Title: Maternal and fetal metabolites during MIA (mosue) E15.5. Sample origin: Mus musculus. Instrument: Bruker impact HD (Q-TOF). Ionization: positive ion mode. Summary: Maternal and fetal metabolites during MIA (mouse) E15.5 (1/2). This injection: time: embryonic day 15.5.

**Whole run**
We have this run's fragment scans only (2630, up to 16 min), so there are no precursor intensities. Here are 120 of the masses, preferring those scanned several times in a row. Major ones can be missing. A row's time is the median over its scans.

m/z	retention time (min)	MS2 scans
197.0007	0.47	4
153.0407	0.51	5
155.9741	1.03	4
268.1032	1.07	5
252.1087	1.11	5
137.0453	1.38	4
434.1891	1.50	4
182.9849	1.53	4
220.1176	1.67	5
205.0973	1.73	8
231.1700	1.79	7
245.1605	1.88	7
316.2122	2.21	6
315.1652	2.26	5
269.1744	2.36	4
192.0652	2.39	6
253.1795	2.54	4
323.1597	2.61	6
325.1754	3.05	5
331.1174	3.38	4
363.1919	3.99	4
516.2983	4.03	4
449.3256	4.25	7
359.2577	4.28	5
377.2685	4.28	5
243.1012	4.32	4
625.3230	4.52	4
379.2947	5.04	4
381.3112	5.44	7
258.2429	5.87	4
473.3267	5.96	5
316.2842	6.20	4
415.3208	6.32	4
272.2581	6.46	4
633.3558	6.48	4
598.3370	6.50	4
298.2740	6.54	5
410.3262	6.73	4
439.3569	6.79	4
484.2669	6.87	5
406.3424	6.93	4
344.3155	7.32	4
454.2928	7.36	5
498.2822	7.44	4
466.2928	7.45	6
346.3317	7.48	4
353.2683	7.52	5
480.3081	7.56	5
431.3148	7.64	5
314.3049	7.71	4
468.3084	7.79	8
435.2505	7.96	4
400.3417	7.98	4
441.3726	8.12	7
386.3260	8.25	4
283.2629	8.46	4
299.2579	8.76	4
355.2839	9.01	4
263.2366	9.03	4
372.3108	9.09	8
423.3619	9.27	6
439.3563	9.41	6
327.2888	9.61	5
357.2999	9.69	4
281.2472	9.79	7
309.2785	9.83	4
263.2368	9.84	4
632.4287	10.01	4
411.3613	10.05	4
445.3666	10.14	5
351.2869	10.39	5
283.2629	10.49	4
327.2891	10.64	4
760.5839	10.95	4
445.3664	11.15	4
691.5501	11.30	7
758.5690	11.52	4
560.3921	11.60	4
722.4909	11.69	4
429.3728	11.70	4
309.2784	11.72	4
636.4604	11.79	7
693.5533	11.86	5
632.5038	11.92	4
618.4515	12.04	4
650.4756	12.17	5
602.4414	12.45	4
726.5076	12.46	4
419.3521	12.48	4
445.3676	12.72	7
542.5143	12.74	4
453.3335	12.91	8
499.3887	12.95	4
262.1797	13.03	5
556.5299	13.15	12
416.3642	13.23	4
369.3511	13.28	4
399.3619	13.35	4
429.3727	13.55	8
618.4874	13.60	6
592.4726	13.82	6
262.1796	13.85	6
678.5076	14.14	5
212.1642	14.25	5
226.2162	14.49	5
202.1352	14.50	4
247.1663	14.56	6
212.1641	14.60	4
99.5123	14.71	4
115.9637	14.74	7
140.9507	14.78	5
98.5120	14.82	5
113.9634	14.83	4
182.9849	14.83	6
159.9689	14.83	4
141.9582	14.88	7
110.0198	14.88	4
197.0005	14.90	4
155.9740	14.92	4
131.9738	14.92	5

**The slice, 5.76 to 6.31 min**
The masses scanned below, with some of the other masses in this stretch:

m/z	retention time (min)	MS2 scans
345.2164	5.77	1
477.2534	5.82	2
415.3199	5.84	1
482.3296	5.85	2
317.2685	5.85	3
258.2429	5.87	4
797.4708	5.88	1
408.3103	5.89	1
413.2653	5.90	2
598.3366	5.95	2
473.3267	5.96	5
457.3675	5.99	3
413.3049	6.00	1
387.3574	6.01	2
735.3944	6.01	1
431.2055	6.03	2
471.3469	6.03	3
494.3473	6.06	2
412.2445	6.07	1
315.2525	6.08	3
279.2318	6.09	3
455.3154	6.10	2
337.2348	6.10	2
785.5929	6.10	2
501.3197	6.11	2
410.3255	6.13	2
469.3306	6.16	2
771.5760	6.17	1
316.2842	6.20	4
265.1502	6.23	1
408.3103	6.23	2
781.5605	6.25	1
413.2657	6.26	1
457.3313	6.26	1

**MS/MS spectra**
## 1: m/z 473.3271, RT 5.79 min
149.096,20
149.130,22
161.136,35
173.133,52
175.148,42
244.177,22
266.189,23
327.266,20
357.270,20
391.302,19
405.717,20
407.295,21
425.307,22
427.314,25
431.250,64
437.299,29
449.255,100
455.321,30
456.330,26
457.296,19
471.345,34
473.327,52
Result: Low-mass fragments fit 173.133 C13H17+, 149.096 C10H13O+.

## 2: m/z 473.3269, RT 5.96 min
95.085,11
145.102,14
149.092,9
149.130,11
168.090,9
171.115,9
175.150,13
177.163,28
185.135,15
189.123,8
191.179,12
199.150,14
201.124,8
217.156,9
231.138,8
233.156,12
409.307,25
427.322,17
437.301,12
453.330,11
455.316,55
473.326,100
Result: Tentative composition C29H45O5+. This spectrum alone may not be enough to confirm it.

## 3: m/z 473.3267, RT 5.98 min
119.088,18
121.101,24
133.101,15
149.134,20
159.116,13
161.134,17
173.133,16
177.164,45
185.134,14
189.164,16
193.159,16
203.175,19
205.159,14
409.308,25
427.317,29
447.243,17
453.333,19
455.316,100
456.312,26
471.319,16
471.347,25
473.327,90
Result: Neutral losses: H2O to 455.316. Low-mass fragments fit 173.133 C13H17+, 159.116 C12H15+, 133.101 C10H13+, 121.101 C9H13+.

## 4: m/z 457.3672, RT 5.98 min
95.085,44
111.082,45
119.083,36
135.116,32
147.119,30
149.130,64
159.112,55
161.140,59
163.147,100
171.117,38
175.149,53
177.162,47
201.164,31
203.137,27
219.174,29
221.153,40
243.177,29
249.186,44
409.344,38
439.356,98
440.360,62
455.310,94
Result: Neutral losses: H2O to 439.356. Low-mass fragments fit 163.147 C12H19+, 161.140 C6H17N4O+, 135.116 C10H15+, 95.085 C7H11+.

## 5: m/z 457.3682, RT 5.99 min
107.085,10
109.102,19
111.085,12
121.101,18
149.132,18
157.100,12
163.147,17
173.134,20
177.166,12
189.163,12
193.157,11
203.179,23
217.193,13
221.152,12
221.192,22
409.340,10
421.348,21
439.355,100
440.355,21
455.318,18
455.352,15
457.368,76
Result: Ion formula C30H49O3+; adduct and structure open.
Peak formulas, by exact mass:
- 107.085: C8H11+
- 109.102: C8H13+
- 121.101: C9H13+
- 149.132: C11H17+
- 157.100: C12H13+
- 163.147: C12H19+
- 189.163: C14H21+
- 203.179: C15H23+
- 439.355: C30H47O2+ (loss of H2O)
- 457.368: C30H49O3+ (precursor)

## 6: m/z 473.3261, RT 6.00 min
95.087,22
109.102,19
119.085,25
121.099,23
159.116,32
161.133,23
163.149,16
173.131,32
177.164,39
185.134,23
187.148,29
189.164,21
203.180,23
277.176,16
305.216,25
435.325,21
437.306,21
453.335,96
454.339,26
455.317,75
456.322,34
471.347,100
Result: Tentative composition C29H45O5+. This ion alone may not settle the call.

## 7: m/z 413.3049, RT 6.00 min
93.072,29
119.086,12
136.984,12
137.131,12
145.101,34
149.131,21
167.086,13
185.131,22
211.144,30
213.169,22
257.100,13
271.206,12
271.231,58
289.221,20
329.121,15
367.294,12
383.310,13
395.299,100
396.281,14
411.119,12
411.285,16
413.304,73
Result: Ion formula C27H41O3+; adduct and structure open.

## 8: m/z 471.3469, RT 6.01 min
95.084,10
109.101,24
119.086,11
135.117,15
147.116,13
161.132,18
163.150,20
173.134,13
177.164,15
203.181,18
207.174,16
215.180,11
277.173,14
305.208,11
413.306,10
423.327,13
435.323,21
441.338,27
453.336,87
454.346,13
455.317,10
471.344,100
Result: Ion formula C30H47O4+; adduct and structure open. Class: Prenol lipids.
Peak formulas, by exact mass:
- 95.084: C7H11+
- 109.101: C8H13+
- 119.086: C9H11+
- 135.117: C10H15+
- 147.116: C11H15+
- 161.132: C12H17+
- 177.164: C13H21+
- 207.174: C14H23O+
- 423.327: C29H43O2+ (loss of CH4O2)
- 453.336: C30H45O3+ (loss of H2O)
- 455.317: C29H43O4+ (loss of CH4)
- 471.344: C30H47O4+ (precursor)

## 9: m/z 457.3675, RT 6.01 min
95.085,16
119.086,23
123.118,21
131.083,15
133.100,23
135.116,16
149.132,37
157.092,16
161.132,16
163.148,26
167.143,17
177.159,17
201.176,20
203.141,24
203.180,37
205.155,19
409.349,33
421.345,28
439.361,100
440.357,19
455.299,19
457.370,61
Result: Neutral losses: 2 H2O to 421.345. Low-mass fragments fit 167.143 C11H19O+, 163.148 C12H19+, 161.132 C12H17+, 135.116 C10H15+, 119.086 C9H11+.

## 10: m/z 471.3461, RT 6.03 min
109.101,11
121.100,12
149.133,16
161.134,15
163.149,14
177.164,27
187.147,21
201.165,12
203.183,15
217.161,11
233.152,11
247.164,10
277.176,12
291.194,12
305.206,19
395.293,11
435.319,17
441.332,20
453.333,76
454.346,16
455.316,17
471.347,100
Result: Ion formula C30H47O4+; adduct and structure open. A better scan would help confirm this.

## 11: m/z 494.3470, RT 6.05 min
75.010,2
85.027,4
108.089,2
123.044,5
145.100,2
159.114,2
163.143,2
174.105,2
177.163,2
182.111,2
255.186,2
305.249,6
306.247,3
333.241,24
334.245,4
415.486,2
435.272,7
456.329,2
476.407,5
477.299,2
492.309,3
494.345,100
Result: Tentative composition C28H48NO6+.
Peak formulas, by exact mass:
- 123.044: C7H7O2+
- 145.100: C11H13+
- 177.163: C13H21+
- 333.241: C21H33O3+
- 435.272: C25H39O6+ (loss of C3H9N)
- 494.345: C28H48NO6+ (precursor)

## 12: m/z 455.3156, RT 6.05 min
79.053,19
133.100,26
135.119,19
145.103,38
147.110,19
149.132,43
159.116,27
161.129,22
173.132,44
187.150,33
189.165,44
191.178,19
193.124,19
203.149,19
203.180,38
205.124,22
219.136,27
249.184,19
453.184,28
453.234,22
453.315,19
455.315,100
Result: Ion formula C29H43O4+; adduct and structure open.

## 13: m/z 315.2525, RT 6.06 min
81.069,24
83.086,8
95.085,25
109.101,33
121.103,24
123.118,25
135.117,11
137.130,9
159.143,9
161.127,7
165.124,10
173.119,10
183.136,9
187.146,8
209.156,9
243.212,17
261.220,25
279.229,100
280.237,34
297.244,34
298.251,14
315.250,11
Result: Ion formula C18H35O4+; adduct and structure open. A better scan would help confirm this.

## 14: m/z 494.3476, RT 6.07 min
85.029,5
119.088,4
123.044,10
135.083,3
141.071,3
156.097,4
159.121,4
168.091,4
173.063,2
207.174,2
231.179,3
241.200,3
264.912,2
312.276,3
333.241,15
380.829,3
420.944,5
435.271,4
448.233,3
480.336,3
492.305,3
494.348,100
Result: Tentative composition C28H48NO6+.

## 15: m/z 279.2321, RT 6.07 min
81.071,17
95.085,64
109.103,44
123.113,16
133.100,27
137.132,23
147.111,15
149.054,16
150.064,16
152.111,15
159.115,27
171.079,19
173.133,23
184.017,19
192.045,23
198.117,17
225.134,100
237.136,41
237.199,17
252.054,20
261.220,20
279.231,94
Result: Tentative composition C18H31O2+. Much of the strong signal is not assigned to this ion.

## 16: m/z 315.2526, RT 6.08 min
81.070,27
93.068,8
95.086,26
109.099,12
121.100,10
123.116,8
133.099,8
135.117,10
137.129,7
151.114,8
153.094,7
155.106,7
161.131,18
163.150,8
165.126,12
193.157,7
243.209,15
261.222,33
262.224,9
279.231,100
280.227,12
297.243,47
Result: Ion C18H35O4+, likely [M+H]+ of C18H34O4; structure open. A better scan would help confirm this.
Peak formulas, by exact mass:
- 81.070: C6H9+
- 95.086: C7H11+
- 123.116: C9H15+
- 135.117: C10H15+
- 155.106: C9H15O2+
- 161.131: C12H17+
- 165.126: C11H17O+
- 279.231: C18H31O2+ (loss of 2 H2O)
- 297.243: C18H33O3+ (loss of H2O)

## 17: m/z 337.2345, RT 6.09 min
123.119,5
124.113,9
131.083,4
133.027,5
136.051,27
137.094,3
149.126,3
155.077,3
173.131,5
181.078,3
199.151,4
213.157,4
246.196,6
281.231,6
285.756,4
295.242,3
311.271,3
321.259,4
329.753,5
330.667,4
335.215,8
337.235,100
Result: Comes out with scan 16, and together they fit one molecule, C18H34O4, as [M+H]+ there and [M+Na]+ here. That would make the ion C18H34NaO4+.

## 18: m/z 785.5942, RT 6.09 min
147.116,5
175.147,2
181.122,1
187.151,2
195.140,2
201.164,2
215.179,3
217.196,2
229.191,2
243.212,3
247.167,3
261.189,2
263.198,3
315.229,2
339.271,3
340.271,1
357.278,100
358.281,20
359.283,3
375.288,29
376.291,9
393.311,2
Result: Neutral formula C24H40O4 ([2M+H]+); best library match Deoxycholic acid, SMILES CC(CCC(=O)O)C1CCC2C3CCC4CC(O)CCC4(C)C3CC(O)C12C. The spectrum does not separate it from Isodeoxycholic acid (CC(CCC(=O)O)C1CCC2C3C(O)CC4CCCCC4(C)C3CC(O)C12C). Belongs to Lipids and lipid-like molecules > Steroids and steroid derivatives.
Peak formulas, by exact mass:
- 147.116: C11H15+
- 175.147: C13H19+
- 181.122: C11H17O2+
- 201.164: C15H21+
- 215.179: C16H23+
- 217.196: C16H25+
- 357.278: C24H37O2+
- 375.288: C24H39O3+

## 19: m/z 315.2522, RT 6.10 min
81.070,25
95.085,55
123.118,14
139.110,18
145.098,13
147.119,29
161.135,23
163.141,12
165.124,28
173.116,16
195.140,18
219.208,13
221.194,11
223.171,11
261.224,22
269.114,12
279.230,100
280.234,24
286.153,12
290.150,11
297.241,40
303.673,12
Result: Ion C18H35O4+, likely [M+H]+ of C18H34O4; structure open.

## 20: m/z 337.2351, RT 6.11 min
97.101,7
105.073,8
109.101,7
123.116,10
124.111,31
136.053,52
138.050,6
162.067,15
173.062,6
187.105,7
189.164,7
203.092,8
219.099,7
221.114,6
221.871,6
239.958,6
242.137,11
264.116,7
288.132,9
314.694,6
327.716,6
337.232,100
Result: Comes out with scan 16, and together they fit one molecule, C18H34O4, as [M+H]+ there and [M+Na]+ here. From this scan alone: Low-mass fragments fit 123.116 C9H15+, 109.101 C8H13+, 97.101 C7H13+.

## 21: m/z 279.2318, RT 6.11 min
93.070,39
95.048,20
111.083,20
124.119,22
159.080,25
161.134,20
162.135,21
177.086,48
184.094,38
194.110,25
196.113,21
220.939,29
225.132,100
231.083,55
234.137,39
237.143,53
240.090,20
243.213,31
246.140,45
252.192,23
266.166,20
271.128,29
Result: Tentative composition C18H31O2+. Much of the strong signal is not assigned to this ion.

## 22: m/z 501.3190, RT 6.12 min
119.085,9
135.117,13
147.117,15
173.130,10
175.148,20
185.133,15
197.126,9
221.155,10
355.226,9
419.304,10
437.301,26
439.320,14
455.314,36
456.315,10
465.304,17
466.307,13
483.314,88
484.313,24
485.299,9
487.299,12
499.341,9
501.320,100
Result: Neutral losses: CH2O2 to 455.314. Low-mass fragments fit 147.117 C11H15+, 135.117 C10H15+, 119.085 C9H11+.

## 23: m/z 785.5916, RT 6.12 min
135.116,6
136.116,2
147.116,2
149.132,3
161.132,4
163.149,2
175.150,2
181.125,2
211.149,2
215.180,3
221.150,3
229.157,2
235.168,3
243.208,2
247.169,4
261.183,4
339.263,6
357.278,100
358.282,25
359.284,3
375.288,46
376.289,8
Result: Ion formula C48H81O8+; adduct and structure open. Class: Steroids and steroid derivatives.
Peak formulas, by exact mass:
- 135.116: C10H15+
- 357.278: C24H37O2+
- 375.288: C24H39O3+

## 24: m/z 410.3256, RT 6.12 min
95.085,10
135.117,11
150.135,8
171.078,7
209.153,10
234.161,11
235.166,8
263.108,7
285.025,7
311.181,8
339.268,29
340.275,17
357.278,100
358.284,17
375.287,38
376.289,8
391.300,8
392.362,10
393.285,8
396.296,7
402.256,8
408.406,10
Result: Elutes with scan 18, and together they fit one molecule, C24H40O4, as [2M+H]+ there and [M+NH4]+ here. So this ion is probably C24H44NO4+.
Peak formulas, by exact mass:
- 95.085: C7H11+
- 135.117: C10H15+
- 209.153: C13H21O2+
- 234.161: C15H22O2+•
- 339.268: C24H35O+
- 340.275: C24H36O+•
- 357.278: C24H37O2+ (loss of 2 H2O + NH3)
Candidates for C24H40O4 [M+NH4]+, with the chance of each:
- Hyodeoxycholic acid, CC(CCC(=O)O)C1CCC2C3CC(O)C4CC(O)CCC4(C)C3CCC12C: 0.07
- ChenoDeoxyCholic acid, CC(CCC(=O)O)C1CCC2C3C(O)CC4CC(O)CCC4(C)C3CCC12C: 0.05
- Deoxycholic acid, CC(CCC(=O)O)C1CCC2C3CCC4CC(O)CCC4(C)C3CC(O)C12C: 0.03
- Isodeoxycholic acid, CC(CCC(=O)O)C1CCC2C3C(O)CC4CCCCC4(C)C3CC(O)C12C: 0.03
- not listed: 0.82

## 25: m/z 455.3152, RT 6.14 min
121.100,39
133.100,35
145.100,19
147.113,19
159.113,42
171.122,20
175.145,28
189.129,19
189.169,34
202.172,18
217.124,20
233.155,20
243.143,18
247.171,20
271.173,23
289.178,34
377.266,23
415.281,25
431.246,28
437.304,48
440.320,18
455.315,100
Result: Ion formula C29H43O4+; adduct and structure open.

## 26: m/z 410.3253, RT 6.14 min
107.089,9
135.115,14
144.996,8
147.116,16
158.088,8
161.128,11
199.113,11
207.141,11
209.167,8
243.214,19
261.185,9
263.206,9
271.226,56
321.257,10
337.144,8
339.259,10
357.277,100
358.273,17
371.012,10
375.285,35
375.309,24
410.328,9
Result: Elutes with scan 18, and the two masses fit one molecule, C24H40O4, as [2M+H]+ there and [M+NH4]+ here. So this ion is probably C24H44NO4+.
Peak formulas, by exact mass:
- 147.116: C11H15+
- 271.226: C16H31O3+
- 321.257: C24H33+
- 357.277: C24H37O2+ (loss of 2 H2O + NH3)
- 358.273: C23H36NO2+
- 410.328: C24H44NO4+ (precursor)

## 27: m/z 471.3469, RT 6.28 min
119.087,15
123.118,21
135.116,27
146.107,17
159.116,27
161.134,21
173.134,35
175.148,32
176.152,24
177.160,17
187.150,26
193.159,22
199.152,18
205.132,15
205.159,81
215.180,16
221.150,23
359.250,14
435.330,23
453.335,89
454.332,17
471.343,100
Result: Ion formula C30H47O4+; adduct and structure open.

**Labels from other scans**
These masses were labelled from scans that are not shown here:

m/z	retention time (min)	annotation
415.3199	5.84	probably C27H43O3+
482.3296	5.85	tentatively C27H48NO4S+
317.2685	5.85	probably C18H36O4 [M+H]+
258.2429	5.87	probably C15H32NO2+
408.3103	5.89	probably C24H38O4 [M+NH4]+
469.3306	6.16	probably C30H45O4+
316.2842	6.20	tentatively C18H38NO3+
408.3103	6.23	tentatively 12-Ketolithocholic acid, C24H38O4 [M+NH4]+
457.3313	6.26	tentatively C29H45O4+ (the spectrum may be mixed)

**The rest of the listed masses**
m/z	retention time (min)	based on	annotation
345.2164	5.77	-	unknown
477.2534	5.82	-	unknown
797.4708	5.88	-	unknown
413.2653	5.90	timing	probably [M+Na]+ of the molecule that gives 408.3103 (C24H38O4)
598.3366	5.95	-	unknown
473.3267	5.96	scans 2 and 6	tentatively C29H45O5+
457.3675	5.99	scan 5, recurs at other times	C30H49O3+ (perhaps background, or a peak's tail)
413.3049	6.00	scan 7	probably C27H41O3+
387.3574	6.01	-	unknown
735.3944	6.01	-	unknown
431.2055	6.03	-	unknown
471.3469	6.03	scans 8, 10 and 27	C30H47O4+
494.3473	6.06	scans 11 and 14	tentatively C28H48NO6+
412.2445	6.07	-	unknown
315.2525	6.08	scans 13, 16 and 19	probably C18H34O4 [M+H]+
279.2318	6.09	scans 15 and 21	tentatively C18H31O2+ (the spectrum may be mixed)
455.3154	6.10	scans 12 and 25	probably C29H43O4+
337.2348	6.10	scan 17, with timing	probably [M+Na]+ of the molecule that gives 315.2525 (C18H34O4)
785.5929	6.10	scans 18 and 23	putatively Deoxycholic acid or an isomer, C24H40O4 [2M+H]+
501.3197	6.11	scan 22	unknown
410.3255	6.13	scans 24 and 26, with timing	probably [M+NH4]+ of the molecule that gives 785.5929 (putatively Deoxycholic acid or an isomer)
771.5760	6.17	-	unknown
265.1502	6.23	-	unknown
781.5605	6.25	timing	probably [2M+H]+ of the molecule that gives 408.3103 (tentatively 12-Ketolithocholic acid)
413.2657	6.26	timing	probably [M+Na]+ of the molecule that gives 408.3103 (tentatively 12-Ketolithocholic acid)

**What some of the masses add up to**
- At 5.89 min, 2 masses probably come from one molecule, C24H38O4: 408.3103 [M+NH4]+ and 413.2653 [M+Na]+.
- At 6.08 min, 2 masses probably come from one molecule, C18H34O4: 315.2525 [M+H]+ and 337.2348 [M+Na]+.
- At 6.10 min, 2 masses probably come from one molecule, putatively Deoxycholic acid or an isomer (C24H40O4): 785.5929 [2M+H]+ and 410.3255 [M+NH4]+.
- At 6.23 min, 3 masses probably come from one molecule, tentatively 12-Ketolithocholic acid (C24H38O4): 408.3103 [M+NH4]+, 413.2657 [M+Na]+ and 781.5605 [2M+H]+.